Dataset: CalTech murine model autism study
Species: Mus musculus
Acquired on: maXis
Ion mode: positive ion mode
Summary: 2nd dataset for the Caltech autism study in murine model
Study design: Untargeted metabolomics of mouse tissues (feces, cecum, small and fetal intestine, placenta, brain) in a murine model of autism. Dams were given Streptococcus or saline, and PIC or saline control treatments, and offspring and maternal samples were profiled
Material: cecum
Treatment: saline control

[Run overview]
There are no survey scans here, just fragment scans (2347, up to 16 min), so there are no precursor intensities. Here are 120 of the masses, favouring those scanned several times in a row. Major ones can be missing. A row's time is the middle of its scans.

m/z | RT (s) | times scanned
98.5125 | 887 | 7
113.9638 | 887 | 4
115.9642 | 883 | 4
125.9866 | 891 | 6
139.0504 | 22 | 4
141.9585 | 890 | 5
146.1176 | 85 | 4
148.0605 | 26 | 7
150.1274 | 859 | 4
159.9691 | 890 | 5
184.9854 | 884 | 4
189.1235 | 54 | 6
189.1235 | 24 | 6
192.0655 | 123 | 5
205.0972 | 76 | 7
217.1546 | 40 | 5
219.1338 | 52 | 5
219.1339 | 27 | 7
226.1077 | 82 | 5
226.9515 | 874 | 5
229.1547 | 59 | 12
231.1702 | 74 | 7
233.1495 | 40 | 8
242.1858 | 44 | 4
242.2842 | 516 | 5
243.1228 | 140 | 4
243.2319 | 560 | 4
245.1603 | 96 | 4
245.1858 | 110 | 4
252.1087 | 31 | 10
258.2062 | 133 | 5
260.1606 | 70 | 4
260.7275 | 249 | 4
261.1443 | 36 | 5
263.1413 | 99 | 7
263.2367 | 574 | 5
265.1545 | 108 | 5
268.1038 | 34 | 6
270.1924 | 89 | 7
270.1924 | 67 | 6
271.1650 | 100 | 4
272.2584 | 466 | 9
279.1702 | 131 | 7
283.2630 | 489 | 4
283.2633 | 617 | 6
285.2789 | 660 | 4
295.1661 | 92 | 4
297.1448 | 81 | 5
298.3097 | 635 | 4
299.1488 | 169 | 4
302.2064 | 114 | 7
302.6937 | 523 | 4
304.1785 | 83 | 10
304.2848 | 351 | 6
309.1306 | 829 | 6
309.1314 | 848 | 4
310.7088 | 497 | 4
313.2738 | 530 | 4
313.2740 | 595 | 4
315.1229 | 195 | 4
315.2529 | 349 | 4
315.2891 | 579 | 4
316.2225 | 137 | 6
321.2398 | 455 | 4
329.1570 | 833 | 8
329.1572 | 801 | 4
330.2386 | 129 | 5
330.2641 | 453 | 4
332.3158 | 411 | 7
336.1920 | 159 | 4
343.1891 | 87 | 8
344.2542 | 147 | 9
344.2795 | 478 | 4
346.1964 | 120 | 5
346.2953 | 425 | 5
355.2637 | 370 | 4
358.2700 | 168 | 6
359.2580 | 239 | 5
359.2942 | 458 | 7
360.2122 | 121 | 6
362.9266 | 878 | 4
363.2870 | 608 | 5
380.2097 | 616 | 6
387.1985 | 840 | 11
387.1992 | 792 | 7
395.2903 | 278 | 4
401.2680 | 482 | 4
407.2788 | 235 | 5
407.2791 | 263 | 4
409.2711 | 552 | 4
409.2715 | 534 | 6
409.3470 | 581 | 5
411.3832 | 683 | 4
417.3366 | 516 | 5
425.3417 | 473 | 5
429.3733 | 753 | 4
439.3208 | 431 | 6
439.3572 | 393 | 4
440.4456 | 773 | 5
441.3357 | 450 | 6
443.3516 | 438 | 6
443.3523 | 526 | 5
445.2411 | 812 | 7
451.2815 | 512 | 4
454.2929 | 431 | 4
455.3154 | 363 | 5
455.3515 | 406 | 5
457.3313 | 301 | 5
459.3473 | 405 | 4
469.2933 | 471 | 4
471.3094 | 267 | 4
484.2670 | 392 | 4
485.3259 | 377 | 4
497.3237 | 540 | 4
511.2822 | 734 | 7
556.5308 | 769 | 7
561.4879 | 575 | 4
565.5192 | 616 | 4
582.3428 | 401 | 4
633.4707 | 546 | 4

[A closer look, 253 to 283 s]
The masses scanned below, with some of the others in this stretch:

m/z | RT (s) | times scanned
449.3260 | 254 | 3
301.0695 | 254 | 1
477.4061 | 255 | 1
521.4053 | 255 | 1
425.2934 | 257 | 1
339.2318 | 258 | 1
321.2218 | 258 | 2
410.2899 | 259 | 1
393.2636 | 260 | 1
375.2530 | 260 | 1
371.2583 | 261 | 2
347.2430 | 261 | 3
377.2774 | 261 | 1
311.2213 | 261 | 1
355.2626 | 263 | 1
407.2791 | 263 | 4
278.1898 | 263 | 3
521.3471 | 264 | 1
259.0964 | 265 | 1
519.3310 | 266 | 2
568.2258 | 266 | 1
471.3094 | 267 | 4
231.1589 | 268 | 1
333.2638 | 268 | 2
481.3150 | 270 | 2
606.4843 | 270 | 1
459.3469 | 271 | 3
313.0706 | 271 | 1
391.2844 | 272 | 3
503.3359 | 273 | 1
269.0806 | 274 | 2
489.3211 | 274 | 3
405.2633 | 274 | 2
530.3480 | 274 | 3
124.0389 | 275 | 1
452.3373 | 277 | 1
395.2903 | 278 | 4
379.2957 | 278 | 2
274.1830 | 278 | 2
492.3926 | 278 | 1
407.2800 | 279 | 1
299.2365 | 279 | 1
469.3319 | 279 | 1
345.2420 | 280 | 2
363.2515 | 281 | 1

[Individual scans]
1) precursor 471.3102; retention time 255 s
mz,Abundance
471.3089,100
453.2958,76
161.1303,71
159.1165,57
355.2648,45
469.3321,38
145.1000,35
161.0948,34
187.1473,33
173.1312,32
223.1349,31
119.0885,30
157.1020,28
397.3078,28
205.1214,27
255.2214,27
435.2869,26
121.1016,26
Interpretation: The ion is C29H43O5+.

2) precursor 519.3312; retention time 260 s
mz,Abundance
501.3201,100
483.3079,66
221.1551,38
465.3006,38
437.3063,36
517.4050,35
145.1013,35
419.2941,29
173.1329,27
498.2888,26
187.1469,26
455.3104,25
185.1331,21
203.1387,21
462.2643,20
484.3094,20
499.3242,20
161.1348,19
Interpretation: The ion is C30H47O7+.

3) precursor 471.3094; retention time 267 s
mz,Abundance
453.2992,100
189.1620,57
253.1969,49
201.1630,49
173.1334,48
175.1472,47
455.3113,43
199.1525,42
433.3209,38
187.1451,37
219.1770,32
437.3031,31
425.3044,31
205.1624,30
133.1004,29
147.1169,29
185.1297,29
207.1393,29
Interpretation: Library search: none. No confident formula. Mass differences fit H2O to 453.2992, CH2O2 to 425.3044. Small ions: 147.1169 C11H15+.

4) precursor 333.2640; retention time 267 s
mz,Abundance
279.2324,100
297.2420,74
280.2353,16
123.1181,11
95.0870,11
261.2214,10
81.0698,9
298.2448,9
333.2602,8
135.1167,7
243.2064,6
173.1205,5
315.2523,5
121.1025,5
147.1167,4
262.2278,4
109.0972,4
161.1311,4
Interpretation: Ion C18H37O5+, likely [M+H]+ of C18H36O5; structure open. (p = 0.98). Class: Fatty Acyls.
Assigned peaks: m/z 81.0698 C6H9+; m/z 135.1167 C10H15+; m/z 147.1167 C11H15+; m/z 261.2214 C18H29O+; m/z 279.2324 C18H31O2+ (loss of 3 H2O); m/z 297.2420 C18H33O3+ (loss of 2 H2O); m/z 315.2523 C18H35O4+ (loss of H2O); m/z 333.2602 C18H37O5+ precursor

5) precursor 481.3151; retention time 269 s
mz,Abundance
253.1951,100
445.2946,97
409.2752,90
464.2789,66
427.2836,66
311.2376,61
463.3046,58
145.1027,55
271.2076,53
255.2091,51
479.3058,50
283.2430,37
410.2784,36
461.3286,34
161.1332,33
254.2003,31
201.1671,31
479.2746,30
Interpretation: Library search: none. No confident formula. Mass differences fit H2O to 463.3046, 2 H2O to 445.2946, 3 H2O to 427.2836.

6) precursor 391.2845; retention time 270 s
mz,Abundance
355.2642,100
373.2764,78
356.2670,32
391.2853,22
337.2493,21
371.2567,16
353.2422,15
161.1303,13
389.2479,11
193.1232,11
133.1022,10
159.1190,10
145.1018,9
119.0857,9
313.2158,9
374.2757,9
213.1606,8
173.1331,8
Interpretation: The ion is C24H39O4+. This scan alone may not settle the call.

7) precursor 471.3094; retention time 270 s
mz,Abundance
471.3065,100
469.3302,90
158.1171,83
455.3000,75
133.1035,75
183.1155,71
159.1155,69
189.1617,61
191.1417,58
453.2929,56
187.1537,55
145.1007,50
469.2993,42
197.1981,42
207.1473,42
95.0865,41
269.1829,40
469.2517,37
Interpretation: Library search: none. No confident formula. Small ions: 145.1007 C11H13+.

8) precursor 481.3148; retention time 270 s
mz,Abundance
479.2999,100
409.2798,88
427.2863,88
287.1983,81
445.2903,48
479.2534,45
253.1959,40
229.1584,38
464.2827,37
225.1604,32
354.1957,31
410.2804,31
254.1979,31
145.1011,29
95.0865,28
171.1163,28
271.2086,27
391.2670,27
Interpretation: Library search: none. No confident formula. Small ions: 171.1163 C13H15+, 145.1011 C11H13+.

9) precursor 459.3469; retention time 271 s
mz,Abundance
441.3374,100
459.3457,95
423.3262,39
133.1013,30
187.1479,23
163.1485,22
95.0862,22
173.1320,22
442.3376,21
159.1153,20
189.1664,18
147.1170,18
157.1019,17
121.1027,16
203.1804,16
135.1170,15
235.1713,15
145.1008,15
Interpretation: Ion C29H47O4+, likely [M+H]+ of C29H46O4; structure open. (p = 0.84).
Assigned peaks: m/z 95.0862 C7H11+; m/z 133.1013 C10H13+; m/z 135.1170 C10H15+; m/z 145.1008 C11H13+; m/z 147.1170 C11H15+; m/z 157.1019 C12H13+; m/z 163.1485 C12H19+; m/z 173.1320 C13H17+; m/z 187.1479 C14H19+; m/z 423.3262 C29H43O2+ (loss of 2 H2O); m/z 441.3374 C29H45O3+ (loss of H2O); m/z 459.3457 C29H47O4+ precursor

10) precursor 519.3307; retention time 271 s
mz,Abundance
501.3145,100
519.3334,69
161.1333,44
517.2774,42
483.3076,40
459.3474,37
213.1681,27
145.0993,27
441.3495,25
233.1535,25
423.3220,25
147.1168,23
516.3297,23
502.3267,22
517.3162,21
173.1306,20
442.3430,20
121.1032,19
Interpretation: Best ion formula, uncertain: C30H47O7+.

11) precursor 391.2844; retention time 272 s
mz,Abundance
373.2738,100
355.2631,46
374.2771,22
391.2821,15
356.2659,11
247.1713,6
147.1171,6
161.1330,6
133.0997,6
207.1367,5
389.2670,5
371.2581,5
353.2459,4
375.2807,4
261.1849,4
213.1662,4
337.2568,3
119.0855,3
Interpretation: The ion is C24H39O4+. (p = 1.00). Class: Steroids and steroid derivatives.
Candidates, with the chance of each: 3beta-Hydroxy-11-oxo-5beta-cholan-24-oic Acid, CC(CCC(=O)O)C1CCC2C3CCC4CC(O)CCC4(C)C3C(=O)CC12C as [M+H]+ 0.06; cholic acid, CC(CCC(=O)O)C1CCC2C3C(O)CC4CC(O)CCC4(C)C3CC(O)C12C as [M+H-H2O]+ 0.04; 3a,7k-chenodeoxy-cholic-acid, CC(CCC(=O)O)C1CCC2C3C(=O)CC4CC(O)CCC4(C)C3CCC12C as [M+H]+ 0.04; other 0.86
Assigned peaks: m/z 147.1171 C11H15+; m/z 161.1330 C12H17+; m/z 355.2631 C24H35O2+ (loss of 2 H2O); m/z 373.2738 C24H37O3+ (loss of H2O); m/z 391.2821 C24H39O4+ precursor

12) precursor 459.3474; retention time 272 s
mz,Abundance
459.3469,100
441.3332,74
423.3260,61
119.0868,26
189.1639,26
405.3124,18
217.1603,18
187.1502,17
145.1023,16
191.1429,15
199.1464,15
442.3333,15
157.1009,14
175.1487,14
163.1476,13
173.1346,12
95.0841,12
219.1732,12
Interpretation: The ion is C29H47O4+.

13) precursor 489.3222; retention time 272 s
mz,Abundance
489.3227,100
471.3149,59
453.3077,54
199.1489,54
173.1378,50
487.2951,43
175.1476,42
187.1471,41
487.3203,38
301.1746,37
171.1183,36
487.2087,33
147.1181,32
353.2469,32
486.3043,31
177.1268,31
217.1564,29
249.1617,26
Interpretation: The ion is C29H45O6+. This scan alone may not settle the call.

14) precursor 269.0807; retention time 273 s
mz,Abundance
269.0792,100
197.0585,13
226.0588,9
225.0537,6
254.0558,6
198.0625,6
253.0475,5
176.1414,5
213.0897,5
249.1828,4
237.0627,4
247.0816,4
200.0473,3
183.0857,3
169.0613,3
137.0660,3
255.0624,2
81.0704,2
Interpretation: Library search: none. No confident formula. Small ions: 81.0704 C6H9+.

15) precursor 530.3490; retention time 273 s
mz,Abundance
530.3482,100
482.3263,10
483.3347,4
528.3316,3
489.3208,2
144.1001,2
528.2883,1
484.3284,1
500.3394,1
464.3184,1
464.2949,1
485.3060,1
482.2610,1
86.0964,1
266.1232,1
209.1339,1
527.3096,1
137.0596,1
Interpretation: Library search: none. No confident formula. Mass differences fit CH2O to 500.3394. Small ions: 86.0964 C5H12N+.

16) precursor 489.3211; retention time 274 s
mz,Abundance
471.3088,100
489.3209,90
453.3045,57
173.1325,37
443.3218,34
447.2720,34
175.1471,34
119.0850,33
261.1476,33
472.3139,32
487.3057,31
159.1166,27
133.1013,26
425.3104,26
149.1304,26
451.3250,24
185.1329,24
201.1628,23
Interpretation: The ion is C29H45O6+.

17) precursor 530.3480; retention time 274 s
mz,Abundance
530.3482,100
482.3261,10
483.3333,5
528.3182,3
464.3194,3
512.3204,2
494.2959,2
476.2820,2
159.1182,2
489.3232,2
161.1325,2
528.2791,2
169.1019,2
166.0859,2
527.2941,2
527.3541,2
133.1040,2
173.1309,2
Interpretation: Best ion formula, uncertain: C31H48NO6+. Another ion of the same compound would help confirm this.

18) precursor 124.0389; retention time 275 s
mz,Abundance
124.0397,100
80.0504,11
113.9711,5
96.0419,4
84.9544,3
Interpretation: Best ion formula, uncertain: C6H6NO2+. This scan alone may not settle the call.

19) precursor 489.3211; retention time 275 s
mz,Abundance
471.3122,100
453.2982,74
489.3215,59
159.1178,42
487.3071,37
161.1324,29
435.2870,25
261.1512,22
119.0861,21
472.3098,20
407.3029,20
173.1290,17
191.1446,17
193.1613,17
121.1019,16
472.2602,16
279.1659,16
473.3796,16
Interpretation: The ion is C29H45O6+.

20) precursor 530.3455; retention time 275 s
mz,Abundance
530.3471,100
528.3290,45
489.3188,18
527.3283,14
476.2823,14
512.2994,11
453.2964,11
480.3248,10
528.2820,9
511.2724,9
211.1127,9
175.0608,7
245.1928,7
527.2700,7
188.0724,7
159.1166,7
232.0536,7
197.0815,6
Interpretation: Best ion formula, uncertain: C31H48NO6+. Another ion of the same compound would help confirm this.

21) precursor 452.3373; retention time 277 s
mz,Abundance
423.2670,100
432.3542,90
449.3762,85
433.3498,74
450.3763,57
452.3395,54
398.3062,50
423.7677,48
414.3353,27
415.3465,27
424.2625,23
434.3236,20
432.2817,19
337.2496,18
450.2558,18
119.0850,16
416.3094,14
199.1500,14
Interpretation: Best ion formula, uncertain: C26H46NO5+. Much of the strong signal is not assigned to this ion.

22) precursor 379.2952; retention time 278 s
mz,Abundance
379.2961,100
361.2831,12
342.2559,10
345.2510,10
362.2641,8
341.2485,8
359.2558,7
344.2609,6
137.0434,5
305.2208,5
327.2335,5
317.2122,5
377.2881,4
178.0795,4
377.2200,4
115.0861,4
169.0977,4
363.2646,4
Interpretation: Best ion formula, uncertain: C22H39N2O3+.

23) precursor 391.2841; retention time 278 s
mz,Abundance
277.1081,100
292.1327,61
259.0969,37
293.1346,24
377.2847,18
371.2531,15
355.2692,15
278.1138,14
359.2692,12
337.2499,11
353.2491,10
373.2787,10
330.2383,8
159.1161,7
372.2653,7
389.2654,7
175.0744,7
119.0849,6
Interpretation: Best ion formula, uncertain: C24H39O4+. Much of the strong signal is not assigned to this ion.

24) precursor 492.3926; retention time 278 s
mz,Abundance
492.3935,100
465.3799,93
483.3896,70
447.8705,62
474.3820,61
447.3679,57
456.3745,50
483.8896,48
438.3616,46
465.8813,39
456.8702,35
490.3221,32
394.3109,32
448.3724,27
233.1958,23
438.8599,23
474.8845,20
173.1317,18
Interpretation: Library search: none. No confident formula. Mass differences fit H2O to 474.3820, 3 H2O to 438.3616.

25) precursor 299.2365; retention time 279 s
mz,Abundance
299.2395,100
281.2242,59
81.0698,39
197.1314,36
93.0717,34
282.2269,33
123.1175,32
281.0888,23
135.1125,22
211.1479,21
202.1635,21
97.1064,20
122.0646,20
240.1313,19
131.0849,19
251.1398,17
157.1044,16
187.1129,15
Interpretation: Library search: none. No confident formula. Small ions: 81.0698 C6H9+.

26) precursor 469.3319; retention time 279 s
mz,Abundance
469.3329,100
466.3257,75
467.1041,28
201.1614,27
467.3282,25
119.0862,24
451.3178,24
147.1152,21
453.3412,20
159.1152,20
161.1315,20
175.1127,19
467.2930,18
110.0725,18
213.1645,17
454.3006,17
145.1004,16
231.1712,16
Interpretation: Best ion formula, uncertain: C30H45O4+. Much of the strong signal is not assigned to this ion.

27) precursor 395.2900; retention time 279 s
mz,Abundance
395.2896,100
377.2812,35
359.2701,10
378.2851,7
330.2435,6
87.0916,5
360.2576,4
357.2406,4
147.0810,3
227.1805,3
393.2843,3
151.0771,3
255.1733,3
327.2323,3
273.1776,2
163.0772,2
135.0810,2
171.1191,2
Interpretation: The ion is C22H39N2O4+. This scan alone may not settle the call. (p = 0.94).
Assigned peaks: m/z 87.0916 C4H11N2+; m/z 135.0810 C9H11O+; m/z 147.0810 C10H11O+; m/z 330.2435 C21H32NO2+; m/z 359.2701 C22H35N2O2+ (loss of 2 H2O); m/z 377.2812 C22H37N2O3+ (loss of H2O)

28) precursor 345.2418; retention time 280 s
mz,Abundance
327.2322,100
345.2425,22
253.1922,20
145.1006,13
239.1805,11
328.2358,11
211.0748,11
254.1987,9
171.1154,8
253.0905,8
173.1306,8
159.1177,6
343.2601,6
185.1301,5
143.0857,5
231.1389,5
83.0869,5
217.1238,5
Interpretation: The ion is C22H33O3+. This scan alone may not settle the call. (p = 0.93).
Assigned peaks: m/z 143.0857 C11H11+; m/z 145.1006 C11H13+; m/z 159.1177 C12H15+ (loss of C10H18O3); m/z 231.1389 C15H19O2+ (loss of C7H14O); m/z 327.2322 C22H31O2+ (loss of H2O); m/z 345.2425 C22H33O3+ precursor

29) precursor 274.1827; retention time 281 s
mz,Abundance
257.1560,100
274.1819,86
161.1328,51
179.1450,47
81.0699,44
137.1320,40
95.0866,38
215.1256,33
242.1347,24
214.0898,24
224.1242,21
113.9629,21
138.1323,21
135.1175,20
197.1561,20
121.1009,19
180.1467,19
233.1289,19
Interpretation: Best ion formula, uncertain: C14H28NO2S+. This scan alone may not settle the call.

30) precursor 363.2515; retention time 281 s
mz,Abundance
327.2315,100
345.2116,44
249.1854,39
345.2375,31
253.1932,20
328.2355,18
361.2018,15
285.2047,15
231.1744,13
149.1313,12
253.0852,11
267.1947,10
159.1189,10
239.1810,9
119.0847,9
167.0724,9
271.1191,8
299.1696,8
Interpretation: Best ion formula, uncertain: C22H35O4+. This scan alone may not settle the call.

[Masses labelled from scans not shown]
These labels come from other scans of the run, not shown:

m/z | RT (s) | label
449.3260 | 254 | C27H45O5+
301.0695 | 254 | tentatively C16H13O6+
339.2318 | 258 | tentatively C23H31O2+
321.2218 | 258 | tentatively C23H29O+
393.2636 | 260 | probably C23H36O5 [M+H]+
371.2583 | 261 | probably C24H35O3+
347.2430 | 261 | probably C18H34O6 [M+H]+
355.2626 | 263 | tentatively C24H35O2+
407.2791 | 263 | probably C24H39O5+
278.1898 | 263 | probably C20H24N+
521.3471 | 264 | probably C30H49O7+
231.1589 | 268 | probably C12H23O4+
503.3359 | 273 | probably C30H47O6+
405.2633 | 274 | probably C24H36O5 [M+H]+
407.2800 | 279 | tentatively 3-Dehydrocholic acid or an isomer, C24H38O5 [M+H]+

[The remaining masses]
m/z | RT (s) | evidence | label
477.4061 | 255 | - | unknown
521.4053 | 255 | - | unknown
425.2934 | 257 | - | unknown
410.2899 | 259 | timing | probably [M+NH4]+ of the molecule that gives 393.2636 (C23H36O5)
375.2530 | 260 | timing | probably [M+H-H2O]+ of the molecule that gives 393.2636 (C23H36O5)
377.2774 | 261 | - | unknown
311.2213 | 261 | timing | probably [M+H-2H2O]+ of the molecule that gives 347.2430 (C18H34O6)
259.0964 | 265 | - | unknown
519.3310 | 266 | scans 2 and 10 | probably C30H47O7+
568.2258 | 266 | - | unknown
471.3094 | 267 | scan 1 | probably C29H43O5+
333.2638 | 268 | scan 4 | probably C18H36O5 [M+H]+
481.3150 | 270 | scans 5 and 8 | unknown
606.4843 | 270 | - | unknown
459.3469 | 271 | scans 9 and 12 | probably C29H46O4 [M+H]+
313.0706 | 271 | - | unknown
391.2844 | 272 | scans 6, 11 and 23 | probably C24H39O4+
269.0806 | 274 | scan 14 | unknown
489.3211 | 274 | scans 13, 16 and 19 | probably C29H45O6+
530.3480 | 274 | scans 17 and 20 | tentatively C31H48NO6+
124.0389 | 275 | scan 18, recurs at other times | tentatively C6H6NO2+ (perhaps background, or a peak's tail)
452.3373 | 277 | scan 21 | tentatively C26H46NO5+ (the spectrum may be mixed)
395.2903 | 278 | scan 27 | probably C22H39N2O4+
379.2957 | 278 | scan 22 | tentatively C22H39N2O3+
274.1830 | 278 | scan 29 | tentatively C14H28NO2S+
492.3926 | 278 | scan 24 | unknown
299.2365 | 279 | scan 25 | unknown
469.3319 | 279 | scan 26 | tentatively C30H45O4+ (the spectrum may be mixed)
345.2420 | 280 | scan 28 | probably C22H33O3+
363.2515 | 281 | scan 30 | tentatively C22H35O4+

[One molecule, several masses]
- At 260 s, 3 masses probably come from one molecule, C23H36O5: 393.2636 [M+H]+, 410.2899 [M+NH4]+ and 375.2530 [M+H-H2O]+.
- At 261 s, 2 masses probably come from one molecule, C18H34O6: 347.2430 [M+H]+ and 311.2213 [M+H-2H2O]+.